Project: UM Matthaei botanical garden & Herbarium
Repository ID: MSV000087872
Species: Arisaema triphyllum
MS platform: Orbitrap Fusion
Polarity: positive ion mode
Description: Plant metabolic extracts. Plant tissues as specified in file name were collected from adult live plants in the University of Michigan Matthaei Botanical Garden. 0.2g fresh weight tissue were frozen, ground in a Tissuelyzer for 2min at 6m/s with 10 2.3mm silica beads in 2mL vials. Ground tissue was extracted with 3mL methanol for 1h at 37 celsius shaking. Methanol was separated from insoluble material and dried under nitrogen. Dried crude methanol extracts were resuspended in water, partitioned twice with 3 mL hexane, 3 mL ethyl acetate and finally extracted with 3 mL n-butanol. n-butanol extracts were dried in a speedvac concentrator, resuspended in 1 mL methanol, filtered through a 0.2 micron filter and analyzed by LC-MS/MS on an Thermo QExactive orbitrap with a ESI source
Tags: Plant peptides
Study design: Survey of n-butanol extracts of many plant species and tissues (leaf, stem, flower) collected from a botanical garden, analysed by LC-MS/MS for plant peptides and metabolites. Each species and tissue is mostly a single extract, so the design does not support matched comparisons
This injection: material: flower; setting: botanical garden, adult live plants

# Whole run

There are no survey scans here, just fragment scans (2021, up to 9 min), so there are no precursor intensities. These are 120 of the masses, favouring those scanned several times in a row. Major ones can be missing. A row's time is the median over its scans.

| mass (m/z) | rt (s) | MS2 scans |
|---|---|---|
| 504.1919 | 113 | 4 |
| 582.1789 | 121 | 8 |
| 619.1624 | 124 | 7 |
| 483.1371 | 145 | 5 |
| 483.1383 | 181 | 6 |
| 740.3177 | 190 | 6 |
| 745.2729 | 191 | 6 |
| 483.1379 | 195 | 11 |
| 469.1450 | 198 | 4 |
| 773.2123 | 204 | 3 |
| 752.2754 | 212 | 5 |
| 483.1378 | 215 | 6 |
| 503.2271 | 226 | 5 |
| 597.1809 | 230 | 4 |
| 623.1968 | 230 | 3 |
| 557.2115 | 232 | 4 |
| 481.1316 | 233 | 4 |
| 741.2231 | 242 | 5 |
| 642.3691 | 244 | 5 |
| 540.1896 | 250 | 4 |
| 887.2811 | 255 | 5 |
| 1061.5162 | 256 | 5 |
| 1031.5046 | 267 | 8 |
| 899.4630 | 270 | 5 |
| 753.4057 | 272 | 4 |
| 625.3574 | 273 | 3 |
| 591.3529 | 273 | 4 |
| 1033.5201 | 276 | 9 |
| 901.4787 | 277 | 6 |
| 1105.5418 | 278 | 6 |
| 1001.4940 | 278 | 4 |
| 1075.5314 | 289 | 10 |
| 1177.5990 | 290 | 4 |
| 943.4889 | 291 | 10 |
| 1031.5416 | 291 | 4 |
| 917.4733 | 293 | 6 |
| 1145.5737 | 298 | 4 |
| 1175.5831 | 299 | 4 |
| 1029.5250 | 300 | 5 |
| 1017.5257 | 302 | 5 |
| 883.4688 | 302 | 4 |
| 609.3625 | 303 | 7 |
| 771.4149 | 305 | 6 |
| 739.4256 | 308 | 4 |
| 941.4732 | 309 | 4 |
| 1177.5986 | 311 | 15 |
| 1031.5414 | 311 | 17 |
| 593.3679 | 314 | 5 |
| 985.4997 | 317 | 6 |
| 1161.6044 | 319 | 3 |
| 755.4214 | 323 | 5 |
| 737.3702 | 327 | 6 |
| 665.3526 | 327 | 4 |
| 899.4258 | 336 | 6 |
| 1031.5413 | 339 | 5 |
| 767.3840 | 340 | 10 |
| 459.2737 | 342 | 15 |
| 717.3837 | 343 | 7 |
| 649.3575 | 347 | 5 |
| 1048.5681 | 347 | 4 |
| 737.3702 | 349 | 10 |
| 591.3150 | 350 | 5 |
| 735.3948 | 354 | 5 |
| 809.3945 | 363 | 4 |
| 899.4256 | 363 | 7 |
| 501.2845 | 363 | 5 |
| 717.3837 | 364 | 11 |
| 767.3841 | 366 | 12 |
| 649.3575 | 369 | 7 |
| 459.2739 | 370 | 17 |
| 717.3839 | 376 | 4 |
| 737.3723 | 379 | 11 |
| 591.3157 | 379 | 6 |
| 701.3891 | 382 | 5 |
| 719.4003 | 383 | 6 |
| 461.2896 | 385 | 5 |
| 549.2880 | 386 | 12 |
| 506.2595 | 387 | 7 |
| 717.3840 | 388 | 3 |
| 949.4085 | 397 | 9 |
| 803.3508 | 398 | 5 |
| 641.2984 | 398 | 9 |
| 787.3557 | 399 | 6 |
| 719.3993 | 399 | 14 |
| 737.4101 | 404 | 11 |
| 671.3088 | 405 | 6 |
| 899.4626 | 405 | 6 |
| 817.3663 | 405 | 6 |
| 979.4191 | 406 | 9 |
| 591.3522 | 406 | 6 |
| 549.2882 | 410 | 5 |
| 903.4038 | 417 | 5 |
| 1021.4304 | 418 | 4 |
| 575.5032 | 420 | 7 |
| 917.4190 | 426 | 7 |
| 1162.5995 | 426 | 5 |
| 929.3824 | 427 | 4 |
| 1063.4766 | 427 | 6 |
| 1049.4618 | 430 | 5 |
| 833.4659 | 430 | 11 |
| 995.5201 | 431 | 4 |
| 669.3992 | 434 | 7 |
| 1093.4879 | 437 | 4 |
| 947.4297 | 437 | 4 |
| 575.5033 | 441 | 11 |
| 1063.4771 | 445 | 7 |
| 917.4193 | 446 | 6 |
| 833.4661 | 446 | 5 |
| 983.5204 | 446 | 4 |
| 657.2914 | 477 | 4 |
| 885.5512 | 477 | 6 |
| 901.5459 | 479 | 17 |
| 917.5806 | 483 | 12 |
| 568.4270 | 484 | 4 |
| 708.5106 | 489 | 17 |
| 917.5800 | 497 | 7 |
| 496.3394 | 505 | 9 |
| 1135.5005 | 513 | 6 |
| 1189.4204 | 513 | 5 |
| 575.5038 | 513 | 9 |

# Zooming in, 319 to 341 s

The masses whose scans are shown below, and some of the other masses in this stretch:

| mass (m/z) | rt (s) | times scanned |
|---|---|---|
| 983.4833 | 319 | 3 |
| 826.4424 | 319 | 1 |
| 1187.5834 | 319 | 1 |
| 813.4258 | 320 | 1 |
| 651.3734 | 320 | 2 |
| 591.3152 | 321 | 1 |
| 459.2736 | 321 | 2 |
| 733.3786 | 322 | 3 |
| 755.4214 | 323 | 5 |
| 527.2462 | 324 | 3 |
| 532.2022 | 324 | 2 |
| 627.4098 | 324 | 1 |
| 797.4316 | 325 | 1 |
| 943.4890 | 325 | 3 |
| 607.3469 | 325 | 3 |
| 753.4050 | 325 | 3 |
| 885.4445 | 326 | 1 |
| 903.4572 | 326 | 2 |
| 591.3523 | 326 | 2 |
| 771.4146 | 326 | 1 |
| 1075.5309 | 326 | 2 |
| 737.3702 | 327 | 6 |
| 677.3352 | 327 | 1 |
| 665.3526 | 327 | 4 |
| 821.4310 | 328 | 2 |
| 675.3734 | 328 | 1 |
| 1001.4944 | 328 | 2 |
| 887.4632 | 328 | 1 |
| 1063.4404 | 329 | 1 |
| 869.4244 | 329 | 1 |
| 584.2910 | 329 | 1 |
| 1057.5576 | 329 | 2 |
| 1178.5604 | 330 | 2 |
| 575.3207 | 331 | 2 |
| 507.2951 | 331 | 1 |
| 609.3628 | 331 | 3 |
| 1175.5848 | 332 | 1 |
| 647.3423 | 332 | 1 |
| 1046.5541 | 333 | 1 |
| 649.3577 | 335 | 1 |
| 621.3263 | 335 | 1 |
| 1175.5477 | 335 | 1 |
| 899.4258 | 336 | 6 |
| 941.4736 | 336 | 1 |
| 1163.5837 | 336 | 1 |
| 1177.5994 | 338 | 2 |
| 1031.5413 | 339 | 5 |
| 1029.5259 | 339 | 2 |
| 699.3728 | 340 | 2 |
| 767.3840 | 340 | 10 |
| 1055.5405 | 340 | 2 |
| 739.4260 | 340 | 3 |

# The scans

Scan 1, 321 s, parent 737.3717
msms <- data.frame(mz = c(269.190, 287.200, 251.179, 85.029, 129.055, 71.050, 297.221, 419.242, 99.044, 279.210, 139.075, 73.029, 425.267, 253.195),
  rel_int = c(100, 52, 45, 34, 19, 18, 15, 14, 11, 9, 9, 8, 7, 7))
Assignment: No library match. Formula candidates: C36H58NaO14+, score 0.20. Small ions: 139.075 C8H11O2+, 99.044 C5H7O2+, 85.029 C4H5O2+.

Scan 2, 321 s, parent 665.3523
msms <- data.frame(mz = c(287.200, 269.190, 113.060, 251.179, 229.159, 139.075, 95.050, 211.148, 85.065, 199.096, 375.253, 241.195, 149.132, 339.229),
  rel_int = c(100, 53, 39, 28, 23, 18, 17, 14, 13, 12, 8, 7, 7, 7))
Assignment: Ion formula C35H53O12+; adduct and structure open. Confidence 0.96.
Assigned peaks:
m/z 375.253 C23H35O4+
m/z 241.195 C18H25+
m/z 229.159 C16H21O+
m/z 211.148 C16H19+
m/z 199.096 C10H15O4+
m/z 149.132 C11H17+
m/z 139.075 C8H11O2+
m/z 113.060 C6H9O2+
m/z 95.050 C6H7O+
m/z 85.065 C5H9O+

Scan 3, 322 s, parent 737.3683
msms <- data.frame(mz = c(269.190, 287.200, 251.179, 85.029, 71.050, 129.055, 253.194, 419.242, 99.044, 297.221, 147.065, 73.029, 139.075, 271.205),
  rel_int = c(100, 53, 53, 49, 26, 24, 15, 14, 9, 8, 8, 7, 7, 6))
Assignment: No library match. Formula candidates: C45H53O9+, score 0.34. Small ions: 147.065 C6H11O4+, 139.075 C8H11O2+, 99.044 C5H7O2+, 85.029 C4H5O2+.

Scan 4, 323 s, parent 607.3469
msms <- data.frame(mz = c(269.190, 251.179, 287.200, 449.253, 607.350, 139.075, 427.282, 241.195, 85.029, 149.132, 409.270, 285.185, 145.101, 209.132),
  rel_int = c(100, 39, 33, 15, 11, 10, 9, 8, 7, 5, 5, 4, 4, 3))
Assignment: Likely formula C33H50O10 ([M+H]+, ion C33H51O10+). Confidence 0.85. Class: Steroids and steroid derivatives.
Assigned peaks:
m/z 607.350 precursor
m/z 449.253 C25H37O7+
m/z 285.185 C19H25O2+
m/z 241.195 C18H25+
m/z 149.132 C11H17+
m/z 139.075 C8H11O2+
m/z 85.029 C4H5O2+

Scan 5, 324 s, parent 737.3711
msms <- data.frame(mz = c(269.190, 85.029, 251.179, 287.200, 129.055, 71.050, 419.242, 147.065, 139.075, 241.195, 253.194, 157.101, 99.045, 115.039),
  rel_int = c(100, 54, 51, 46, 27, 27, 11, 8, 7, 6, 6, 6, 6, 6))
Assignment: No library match. Formula candidates: C36H58NaO14+, score 0.33; C42H57O9S+, score 0.11. Small ions: 157.101 C12H13+, 115.039 C5H7O3+, 85.029 C4H5O2+.

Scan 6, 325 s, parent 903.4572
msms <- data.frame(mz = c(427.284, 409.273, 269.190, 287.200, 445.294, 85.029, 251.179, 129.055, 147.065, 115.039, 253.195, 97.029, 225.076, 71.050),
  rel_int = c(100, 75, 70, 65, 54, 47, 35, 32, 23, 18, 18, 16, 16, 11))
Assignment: Likely formula C44H70O19 ([M+H]+, ion C44H71O19+). Confidence 0.92. Class: Steroids and steroid derivatives.
Assigned peaks:
m/z 445.294 C27H41O5+
m/z 427.284 C27H39O4+
m/z 409.273 C27H37O3+
m/z 253.195 C19H25+
m/z 225.076 C11H13O5+
m/z 147.065 C6H11O4+
m/z 115.039 C5H7O3+
m/z 97.029 C5H5O2+
m/z 85.029 C4H5O2+
m/z 71.050 C4H7O+

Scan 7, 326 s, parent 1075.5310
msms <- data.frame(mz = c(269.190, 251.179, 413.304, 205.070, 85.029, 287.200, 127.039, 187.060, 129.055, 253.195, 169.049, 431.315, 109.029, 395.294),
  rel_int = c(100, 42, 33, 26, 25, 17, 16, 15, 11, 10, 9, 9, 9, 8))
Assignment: Likely formula C52H82O23 ([M+H]+, ion C52H83O23+). Confidence 0.88. Class: Steroids and steroid derivatives.
Assigned peaks:
m/z 431.315 C27H43O4+
m/z 413.304 C27H41O3+
m/z 395.294 C27H39O2+
m/z 253.195 C19H25+
m/z 205.070 C8H13O6+
m/z 187.060 C8H11O5+
m/z 169.049 C8H9O4+
m/z 109.029 C6H5O2+
m/z 85.029 C4H5O2+

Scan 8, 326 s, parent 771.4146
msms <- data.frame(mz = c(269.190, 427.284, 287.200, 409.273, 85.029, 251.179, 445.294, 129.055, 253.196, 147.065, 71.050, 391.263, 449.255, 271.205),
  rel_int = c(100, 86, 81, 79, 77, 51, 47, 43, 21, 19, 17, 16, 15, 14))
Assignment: Likely formula C39H62O15 ([M+H]+, ion C39H63O15+). Confidence 0.95. Class: Steroids and steroid derivatives.
Assigned peaks:
m/z 449.255 C25H37O7+
m/z 445.294 C27H41O5+
m/z 427.284 C27H39O4+
m/z 409.273 C27H37O3+
m/z 391.263 C27H35O2+
m/z 271.205 C19H27O+
m/z 253.196 C19H25+
m/z 147.065 C6H11O4+
m/z 85.029 C4H5O2+
m/z 71.050 C4H7O+

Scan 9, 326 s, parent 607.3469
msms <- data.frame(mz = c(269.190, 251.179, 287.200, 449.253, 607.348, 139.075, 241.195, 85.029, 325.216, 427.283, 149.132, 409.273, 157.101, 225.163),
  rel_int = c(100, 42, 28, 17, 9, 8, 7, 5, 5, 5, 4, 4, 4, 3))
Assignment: Likely formula C33H50O10 ([M+H]+, ion C33H51O10+). Confidence 0.85. Class: Steroids and steroid derivatives.
Assigned peaks:
m/z 607.348 precursor
m/z 449.253 C25H37O7+
m/z 427.283 C27H39O4+
m/z 409.273 C27H37O3+
m/z 325.216 C22H29O2+
m/z 241.195 C18H25+
m/z 149.132 C11H17+
m/z 139.075 C8H11O2+
m/z 85.029 C4H5O2+

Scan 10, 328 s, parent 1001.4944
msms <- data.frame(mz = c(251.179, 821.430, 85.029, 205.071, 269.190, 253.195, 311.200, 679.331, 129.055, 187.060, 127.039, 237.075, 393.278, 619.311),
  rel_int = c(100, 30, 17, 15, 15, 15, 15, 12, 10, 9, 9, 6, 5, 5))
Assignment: Likely formula C49H76O21 ([M+H]+, ion C49H77O21+). Confidence 0.96. Class: Steroids and steroid derivatives.
Assigned peaks:
m/z 821.430 C43H65O15+
m/z 679.331 C35H51O13+
m/z 619.311 C33H47O11+
m/z 393.278 C27H37O2+
m/z 311.200 C21H27O2+
m/z 253.195 C19H25+
m/z 237.075 C12H13O5+
m/z 205.071 C8H13O6+
m/z 187.060 C8H11O5+
m/z 85.029 C4H5O2+

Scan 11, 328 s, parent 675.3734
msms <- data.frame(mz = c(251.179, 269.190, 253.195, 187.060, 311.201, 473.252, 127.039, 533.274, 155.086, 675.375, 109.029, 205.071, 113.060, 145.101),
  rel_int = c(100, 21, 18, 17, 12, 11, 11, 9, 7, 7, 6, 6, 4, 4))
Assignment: Tentative composition C37H55O11+. Confidence 0.86.
Assigned peaks:
m/z 675.375 precursor
m/z 533.274 C29H41O9+
m/z 473.252 C27H37O7+
m/z 311.201 C21H27O2+
m/z 253.195 C19H25+
m/z 205.071 C8H13O6+
m/z 187.060 C8H11O5+
m/z 155.086 C12H11+
m/z 145.101 C11H13+
m/z 113.060 C6H9O2+
m/z 109.029 C6H5O2+

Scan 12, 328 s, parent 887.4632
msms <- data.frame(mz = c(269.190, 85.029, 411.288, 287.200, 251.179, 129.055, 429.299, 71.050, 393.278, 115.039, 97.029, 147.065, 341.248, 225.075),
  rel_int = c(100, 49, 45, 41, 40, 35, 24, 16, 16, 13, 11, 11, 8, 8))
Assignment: Likely formula C44H70O18 ([M+H]+, ion C44H71O18+). Confidence 0.94. Class: Steroids and steroid derivatives.
Assigned peaks:
m/z 429.299 C27H41O4+
m/z 411.288 C27H39O3+
m/z 393.278 C27H37O2+
m/z 341.248 C23H33O2+
m/z 225.075 C11H13O5+
m/z 147.065 C6H11O4+
m/z 115.039 C5H7O3+
m/z 97.029 C5H5O2+
m/z 85.029 C4H5O2+
m/z 71.050 C4H7O+

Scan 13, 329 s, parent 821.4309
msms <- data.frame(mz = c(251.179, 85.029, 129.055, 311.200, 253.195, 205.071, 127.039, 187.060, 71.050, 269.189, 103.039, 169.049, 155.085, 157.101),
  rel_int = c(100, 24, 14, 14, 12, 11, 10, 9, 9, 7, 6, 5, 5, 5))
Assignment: Ion formula C43H65O15+; adduct and structure open. Confidence 0.97.
Assigned peaks:
m/z 311.200 C21H27O2+
m/z 253.195 C19H25+
m/z 205.071 C8H13O6+
m/z 187.060 C8H11O5+
m/z 169.049 C8H9O4+
m/z 157.101 C12H13+
m/z 155.085 C12H11+
m/z 103.039 C4H7O3+
m/z 85.029 C4H5O2+
m/z 71.050 C4H7O+

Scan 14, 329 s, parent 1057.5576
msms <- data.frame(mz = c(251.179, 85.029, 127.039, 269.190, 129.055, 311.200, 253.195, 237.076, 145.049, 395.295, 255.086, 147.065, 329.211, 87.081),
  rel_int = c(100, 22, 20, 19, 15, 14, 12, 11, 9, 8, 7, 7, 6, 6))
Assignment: Tentative composition C53H85O21+. Confidence 0.76.
Assigned peaks:
m/z 395.295 C27H39O2+
m/z 329.211 C21H29O3+
m/z 311.200 C21H27O2+
m/z 255.086 C12H15O6+
m/z 253.195 C19H25+
m/z 237.076 C12H13O5+
m/z 147.065 C6H11O4+
m/z 87.081 C5H11O+
m/z 85.029 C4H5O2+

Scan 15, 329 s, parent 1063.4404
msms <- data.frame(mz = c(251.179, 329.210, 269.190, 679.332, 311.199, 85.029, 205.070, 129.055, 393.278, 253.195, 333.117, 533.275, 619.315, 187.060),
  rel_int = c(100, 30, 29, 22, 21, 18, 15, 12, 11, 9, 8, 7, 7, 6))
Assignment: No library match. No confident formula. Small ions: 85.029 C4H5O2+.

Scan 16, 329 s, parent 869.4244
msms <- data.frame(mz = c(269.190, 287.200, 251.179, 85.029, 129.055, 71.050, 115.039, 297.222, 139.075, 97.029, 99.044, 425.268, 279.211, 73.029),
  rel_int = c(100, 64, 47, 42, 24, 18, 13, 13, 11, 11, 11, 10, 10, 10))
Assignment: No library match. No confident formula. Small ions: 115.039 C5H7O3+, 99.044 C5H7O2+, 97.029 C5H5O2+, 85.029 C4H5O2+.

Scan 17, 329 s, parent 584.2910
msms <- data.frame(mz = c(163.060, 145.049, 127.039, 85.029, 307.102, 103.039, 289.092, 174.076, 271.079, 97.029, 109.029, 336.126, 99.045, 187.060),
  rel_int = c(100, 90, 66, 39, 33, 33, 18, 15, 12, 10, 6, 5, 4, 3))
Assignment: Likely formula C25H42O14 ([M+NH4]+, ion C25H46NO14+). Confidence 0.97.
Assigned peaks:
m/z 307.102 C12H19O9+
m/z 289.092 C12H17O8+
m/z 174.076 C7H12NO4+
m/z 163.060 C6H11O5+
m/z 109.029 C6H5O2+
m/z 103.039 C4H7O3+
m/z 99.045 C5H7O2+
m/z 97.029 C5H5O2+
m/z 85.029 C4H5O2+

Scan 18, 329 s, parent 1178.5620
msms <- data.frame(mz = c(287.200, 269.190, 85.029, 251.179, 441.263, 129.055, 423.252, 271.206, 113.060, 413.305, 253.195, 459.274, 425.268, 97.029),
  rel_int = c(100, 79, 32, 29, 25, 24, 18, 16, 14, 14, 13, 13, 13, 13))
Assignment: Tentative composition C56H89O26+. Confidence 0.86. Class: Steroids and steroid derivatives. What was isolated is the M+1 isotope of that ion.

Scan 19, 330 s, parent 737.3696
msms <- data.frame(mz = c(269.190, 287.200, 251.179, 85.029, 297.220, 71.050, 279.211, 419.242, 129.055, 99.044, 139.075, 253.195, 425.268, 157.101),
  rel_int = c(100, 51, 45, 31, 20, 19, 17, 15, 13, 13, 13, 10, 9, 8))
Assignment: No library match. No confident formula. Small ions: 157.101 C12H13+, 99.044 C5H7O2+, 85.029 C4H5O2+.

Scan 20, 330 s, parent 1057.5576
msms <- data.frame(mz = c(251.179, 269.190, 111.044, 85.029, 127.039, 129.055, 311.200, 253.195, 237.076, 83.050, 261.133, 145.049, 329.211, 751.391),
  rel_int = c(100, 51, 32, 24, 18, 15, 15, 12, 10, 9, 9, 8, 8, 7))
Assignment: Tentative composition C53H85O21+. Confidence 0.76.
Assigned peaks:
m/z 751.391 C39H59O14+
m/z 329.211 C21H29O3+
m/z 311.200 C21H27O2+
m/z 261.133 C12H21O6+
m/z 253.195 C19H25+
m/z 237.076 C12H13O5+
m/z 111.044 C6H7O2+
m/z 85.029 C4H5O2+
m/z 83.050 C5H7O+

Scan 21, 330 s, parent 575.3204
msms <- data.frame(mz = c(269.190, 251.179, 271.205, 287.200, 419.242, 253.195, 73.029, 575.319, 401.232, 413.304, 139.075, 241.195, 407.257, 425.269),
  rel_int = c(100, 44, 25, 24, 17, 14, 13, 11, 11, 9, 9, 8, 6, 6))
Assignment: Ion formula C32H47O9+; adduct and structure open. Confidence 0.99. Class: Steroids and steroid derivatives.
Assigned peaks:
m/z 575.319 precursor
m/z 425.269 C27H37O4+
m/z 419.242 C24H35O6+
m/z 413.304 C27H41O3+
m/z 407.257 C27H35O3+
m/z 401.232 C24H33O5+
m/z 271.205 C19H27O+
m/z 253.195 C19H25+
m/z 241.195 C18H25+
m/z 139.075 C8H11O2+
m/z 73.029 C3H5O2+

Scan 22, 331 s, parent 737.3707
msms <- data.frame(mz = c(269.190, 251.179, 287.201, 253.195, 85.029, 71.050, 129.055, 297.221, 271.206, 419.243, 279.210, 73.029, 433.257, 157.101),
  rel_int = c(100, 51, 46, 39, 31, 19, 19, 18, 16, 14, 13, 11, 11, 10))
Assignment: Tentative composition C38H57O14+. This ion alone may not settle the call. Confidence 0.50.
Assigned peaks:
m/z 433.257 C25H37O6+
m/z 419.243 C24H35O6+
m/z 297.221 C21H29O+
m/z 279.210 C21H27+
m/z 271.206 C19H27O+
m/z 253.195 C19H25+
m/z 157.101 C12H13+
m/z 85.029 C4H5O2+
m/z 73.029 C3H5O2+
m/z 71.050 C4H7O+

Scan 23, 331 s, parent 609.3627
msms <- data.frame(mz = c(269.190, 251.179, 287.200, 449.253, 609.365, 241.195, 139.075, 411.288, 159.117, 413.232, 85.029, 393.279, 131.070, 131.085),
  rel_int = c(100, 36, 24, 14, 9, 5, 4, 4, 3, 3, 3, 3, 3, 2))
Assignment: Likely formula C33H52O10 ([M+H]+, ion C33H53O10+). Confidence 0.97. Class: Steroids and steroid derivatives.
Assigned peaks:
m/z 609.365 precursor
m/z 449.253 C25H37O7+
m/z 241.195 C18H25+
m/z 139.075 C8H11O2+
Chance of each structure for C33H52O10 [M+H]+:
CC1C2C(CC3C4CC=C5CC(OC6OC(CO)C(O)C(O)C6O)CC(O)C5(C)C4CCC32C)OC12CCC(CO)CO2 (in silico) (5%)
CC1C2C(CC3C4CC=C5CC(OC6OC(CO)C(O)C(O)C6O)CC(O)C5(C)C4CCC32C)OC12CCC(C)(O)CO2 (in silico) (4%)
CC1COC2(OC3CC4C5CC=C6CC(OC7OC(CO)C(O)C(O)C7O)CC(O)C6(C)C5CCC4(C)C3C2C)C(O)C1 (in silico) (3%)
none of these (88%)

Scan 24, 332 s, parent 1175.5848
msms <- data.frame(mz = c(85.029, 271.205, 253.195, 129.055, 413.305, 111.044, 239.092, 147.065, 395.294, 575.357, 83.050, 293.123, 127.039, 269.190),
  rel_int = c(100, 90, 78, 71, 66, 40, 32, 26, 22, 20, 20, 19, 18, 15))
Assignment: Ion formula C57H91O25+; adduct and structure open. Confidence 0.99.
Assigned peaks:
m/z 413.305 C27H41O3+
m/z 395.294 C27H39O2+
m/z 293.123 C12H21O8+
m/z 271.205 C19H27O+
m/z 253.195 C19H25+
m/z 239.092 C12H15O5+
m/z 147.065 C6H11O4+
m/z 111.044 C6H7O2+
m/z 85.029 C4H5O2+
m/z 83.050 C5H7O+

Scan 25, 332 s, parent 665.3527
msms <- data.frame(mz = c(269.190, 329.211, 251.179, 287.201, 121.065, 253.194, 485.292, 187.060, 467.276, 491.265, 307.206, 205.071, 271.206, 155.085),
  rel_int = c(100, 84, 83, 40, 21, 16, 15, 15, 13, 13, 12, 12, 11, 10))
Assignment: Tentative composition C35H53O12+. Confidence 0.90.
Assigned peaks:
m/z 491.265 C27H39O8+
m/z 329.211 C21H29O3+
m/z 307.206 C22H27O+
m/z 271.206 C19H27O+
m/z 205.071 C8H13O6+
m/z 187.060 C8H11O5+
m/z 155.085 C12H11+
m/z 121.065 C8H9O+

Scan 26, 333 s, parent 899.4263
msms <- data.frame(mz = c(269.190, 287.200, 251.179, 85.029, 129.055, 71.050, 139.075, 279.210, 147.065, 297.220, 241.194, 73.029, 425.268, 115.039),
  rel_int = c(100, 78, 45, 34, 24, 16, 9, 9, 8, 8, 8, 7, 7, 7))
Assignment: Tentative composition C44H67O19+. Confidence 0.82.
Assigned peaks:
m/z 425.268 C27H37O4+
m/z 297.220 C21H29O+
m/z 279.210 C21H27+
m/z 241.194 C18H25+
m/z 147.065 C6H11O4+
m/z 139.075 C8H11O2+
m/z 115.039 C5H7O3+
m/z 85.029 C4H5O2+
m/z 73.029 C3H5O2+
m/z 71.050 C4H7O+

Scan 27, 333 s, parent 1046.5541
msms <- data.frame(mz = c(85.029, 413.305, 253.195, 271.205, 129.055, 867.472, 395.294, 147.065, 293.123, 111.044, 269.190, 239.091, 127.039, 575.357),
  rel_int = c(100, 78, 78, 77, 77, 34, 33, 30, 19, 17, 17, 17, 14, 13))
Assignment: Tentative composition C51H84NO21+. Confidence 0.87. Class: Steroids and steroid derivatives.
Assigned peaks:
m/z 867.472 C45H71O16+
m/z 413.305 C27H41O3+
m/z 395.294 C27H39O2+
m/z 293.123 C12H21O8+
m/z 271.205 C19H27O+
m/z 253.195 C19H25+
m/z 239.091 C12H15O5+
m/z 147.065 C6H11O4+
m/z 111.044 C6H7O2+
m/z 85.029 C4H5O2+

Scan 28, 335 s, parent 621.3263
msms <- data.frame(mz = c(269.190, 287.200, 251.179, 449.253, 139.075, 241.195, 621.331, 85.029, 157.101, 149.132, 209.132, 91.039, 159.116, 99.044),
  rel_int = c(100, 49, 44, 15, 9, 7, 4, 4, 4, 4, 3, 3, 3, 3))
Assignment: Ion formula C33H49O11+; adduct and structure open. Confidence 0.99. Class: Steroids and steroid derivatives.
Assigned peaks:
m/z 621.331 precursor
m/z 449.253 C25H37O7+
m/z 241.195 C18H25+
m/z 139.075 C8H11O2+

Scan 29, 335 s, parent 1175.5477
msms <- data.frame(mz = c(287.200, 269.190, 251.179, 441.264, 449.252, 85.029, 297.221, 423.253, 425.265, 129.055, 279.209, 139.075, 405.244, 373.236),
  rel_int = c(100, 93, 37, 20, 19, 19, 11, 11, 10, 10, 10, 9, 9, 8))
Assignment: Tentative composition C54H88NaO26+. This ion alone may not settle the call. Confidence 0.52.
Assigned peaks:
m/z 441.264 C27H37O5+
m/z 425.265 C25H38NaO4+
m/z 423.253 C27H35O4+
m/z 405.244 C27H33O3+
m/z 373.236 C21H34NaO4+
m/z 297.221 C21H29O+
m/z 139.075 C8H11O2+
m/z 85.029 C4H5O2+

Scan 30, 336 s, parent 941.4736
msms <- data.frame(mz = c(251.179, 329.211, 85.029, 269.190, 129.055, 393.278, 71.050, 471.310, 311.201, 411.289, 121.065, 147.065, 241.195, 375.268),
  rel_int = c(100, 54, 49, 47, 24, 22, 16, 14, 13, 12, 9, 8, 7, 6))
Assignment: Tentative composition C47H73O19+. Confidence 0.82. Class: Steroids and steroid derivatives.
Assigned peaks:
m/z 471.310 C29H43O5+
m/z 411.289 C27H39O3+
m/z 393.278 C27H37O2+
m/z 375.268 C27H35O+
m/z 329.211 C21H29O3+
m/z 311.201 C21H27O2+
m/z 241.195 C18H25+
m/z 147.065 C6H11O4+
m/z 121.065 C8H9O+
m/z 85.029 C4H5O2+
m/z 71.050 C4H7O+

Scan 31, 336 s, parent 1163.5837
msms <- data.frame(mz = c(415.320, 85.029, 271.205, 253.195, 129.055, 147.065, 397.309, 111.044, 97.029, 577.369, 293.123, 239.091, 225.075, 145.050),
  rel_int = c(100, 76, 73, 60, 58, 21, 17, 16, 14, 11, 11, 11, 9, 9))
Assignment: Likely formula C56H90O25 ([M+H]+, ion C56H91O25+). Confidence 0.79. Class: Steroids and steroid derivatives.
Assigned peaks:
m/z 415.320 C27H43O3+
m/z 397.309 C27H41O2+
m/z 293.123 C12H21O8+
m/z 271.205 C19H27O+
m/z 253.195 C19H25+
m/z 239.091 C12H15O5+
m/z 147.065 C6H11O4+
m/z 111.044 C6H7O2+
m/z 97.029 C5H5O2+
m/z 85.029 C4H5O2+

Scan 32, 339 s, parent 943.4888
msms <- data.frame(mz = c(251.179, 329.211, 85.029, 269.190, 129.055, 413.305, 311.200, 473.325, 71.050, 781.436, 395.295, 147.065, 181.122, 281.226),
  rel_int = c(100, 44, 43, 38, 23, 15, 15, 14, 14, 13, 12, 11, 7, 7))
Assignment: Likely formula C47H74O19 ([M+H]+, ion C47H75O19+). Confidence 0.83. Class: Steroids and steroid derivatives.
Assigned peaks:
m/z 781.436 C41H65O14+
m/z 473.325 C29H45O5+
m/z 413.305 C27H41O3+
m/z 395.295 C27H39O2+
m/z 329.211 C21H29O3+
m/z 311.200 C21H27O2+
m/z 281.226 C21H29+
m/z 181.122 C11H17O2+
m/z 147.065 C6H11O4+
m/z 85.029 C4H5O2+
m/z 71.050 C4H7O+

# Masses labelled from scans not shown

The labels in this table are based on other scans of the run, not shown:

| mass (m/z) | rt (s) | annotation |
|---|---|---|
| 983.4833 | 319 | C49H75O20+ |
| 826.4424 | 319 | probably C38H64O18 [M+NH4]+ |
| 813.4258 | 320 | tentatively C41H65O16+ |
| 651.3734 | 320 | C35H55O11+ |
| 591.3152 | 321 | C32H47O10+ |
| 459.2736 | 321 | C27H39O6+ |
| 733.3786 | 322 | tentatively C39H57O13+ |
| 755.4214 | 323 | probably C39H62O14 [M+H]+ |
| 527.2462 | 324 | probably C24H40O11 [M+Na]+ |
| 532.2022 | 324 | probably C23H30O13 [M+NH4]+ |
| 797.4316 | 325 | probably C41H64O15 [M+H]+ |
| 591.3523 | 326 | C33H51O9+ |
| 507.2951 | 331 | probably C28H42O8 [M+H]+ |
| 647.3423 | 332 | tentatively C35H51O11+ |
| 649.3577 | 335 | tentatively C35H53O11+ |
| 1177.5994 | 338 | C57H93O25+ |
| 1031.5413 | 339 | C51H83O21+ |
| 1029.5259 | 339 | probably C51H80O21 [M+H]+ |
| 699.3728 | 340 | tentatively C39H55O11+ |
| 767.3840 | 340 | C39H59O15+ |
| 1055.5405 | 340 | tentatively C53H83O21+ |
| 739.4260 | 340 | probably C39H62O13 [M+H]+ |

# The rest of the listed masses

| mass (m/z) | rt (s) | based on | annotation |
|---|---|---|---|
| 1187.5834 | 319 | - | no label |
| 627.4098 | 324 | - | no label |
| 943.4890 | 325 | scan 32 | probably C47H74O19 [M+H]+ |
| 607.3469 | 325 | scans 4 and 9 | probably C33H50O10 [M+H]+ |
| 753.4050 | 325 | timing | probably [M+H-H2O]+ of the molecule that gives 771.4146 (C39H62O15) |
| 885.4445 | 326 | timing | probably [M+H-H2O]+ of the molecule that gives 903.4572 (C44H70O19) |
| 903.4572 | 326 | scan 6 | probably C44H70O19 [M+H]+ |
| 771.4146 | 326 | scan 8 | probably C39H62O15 [M+H]+ |
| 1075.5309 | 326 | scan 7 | probably C52H82O23 [M+H]+ |
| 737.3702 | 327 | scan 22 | tentatively C38H57O14+ |
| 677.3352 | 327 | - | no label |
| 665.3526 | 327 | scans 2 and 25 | C35H53O12+ |
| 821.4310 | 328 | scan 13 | C43H65O15+ |
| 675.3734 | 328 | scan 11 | tentatively C37H55O11+ |
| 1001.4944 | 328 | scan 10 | probably C49H76O21 [M+H]+ |
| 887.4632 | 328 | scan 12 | probably C44H70O18 [M+H]+ |
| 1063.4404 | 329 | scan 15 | no label |
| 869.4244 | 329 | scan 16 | no label |
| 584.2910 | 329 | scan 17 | probably C25H42O14 [M+NH4]+ |
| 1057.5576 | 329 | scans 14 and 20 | tentatively C53H85O21+ |
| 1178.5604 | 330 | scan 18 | perhaps an isotope peak of C56H89O26+ |
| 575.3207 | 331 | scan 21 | C32H47O9+ |
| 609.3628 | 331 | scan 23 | probably C33H52O10 [M+H]+ |
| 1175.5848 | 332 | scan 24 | C57H91O25+ |
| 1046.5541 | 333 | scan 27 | tentatively C51H84NO21+ |
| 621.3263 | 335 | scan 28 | C33H49O11+ |
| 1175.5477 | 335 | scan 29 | tentatively C54H88NaO26+ |
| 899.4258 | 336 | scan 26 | tentatively C44H67O19+ |
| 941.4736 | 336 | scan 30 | tentatively C47H73O19+ |
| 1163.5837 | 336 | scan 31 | probably C56H90O25 [M+H]+ |

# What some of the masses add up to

- At 326 s, 2 masses probably come from one molecule, C44H70O19: 903.4572 [M+H]+ and 885.4445 [M+H-H2O]+.
- At 326 s, 2 masses probably come from one molecule, C39H62O15: 771.4146 [M+H]+ and 753.4050 [M+H-H2O]+.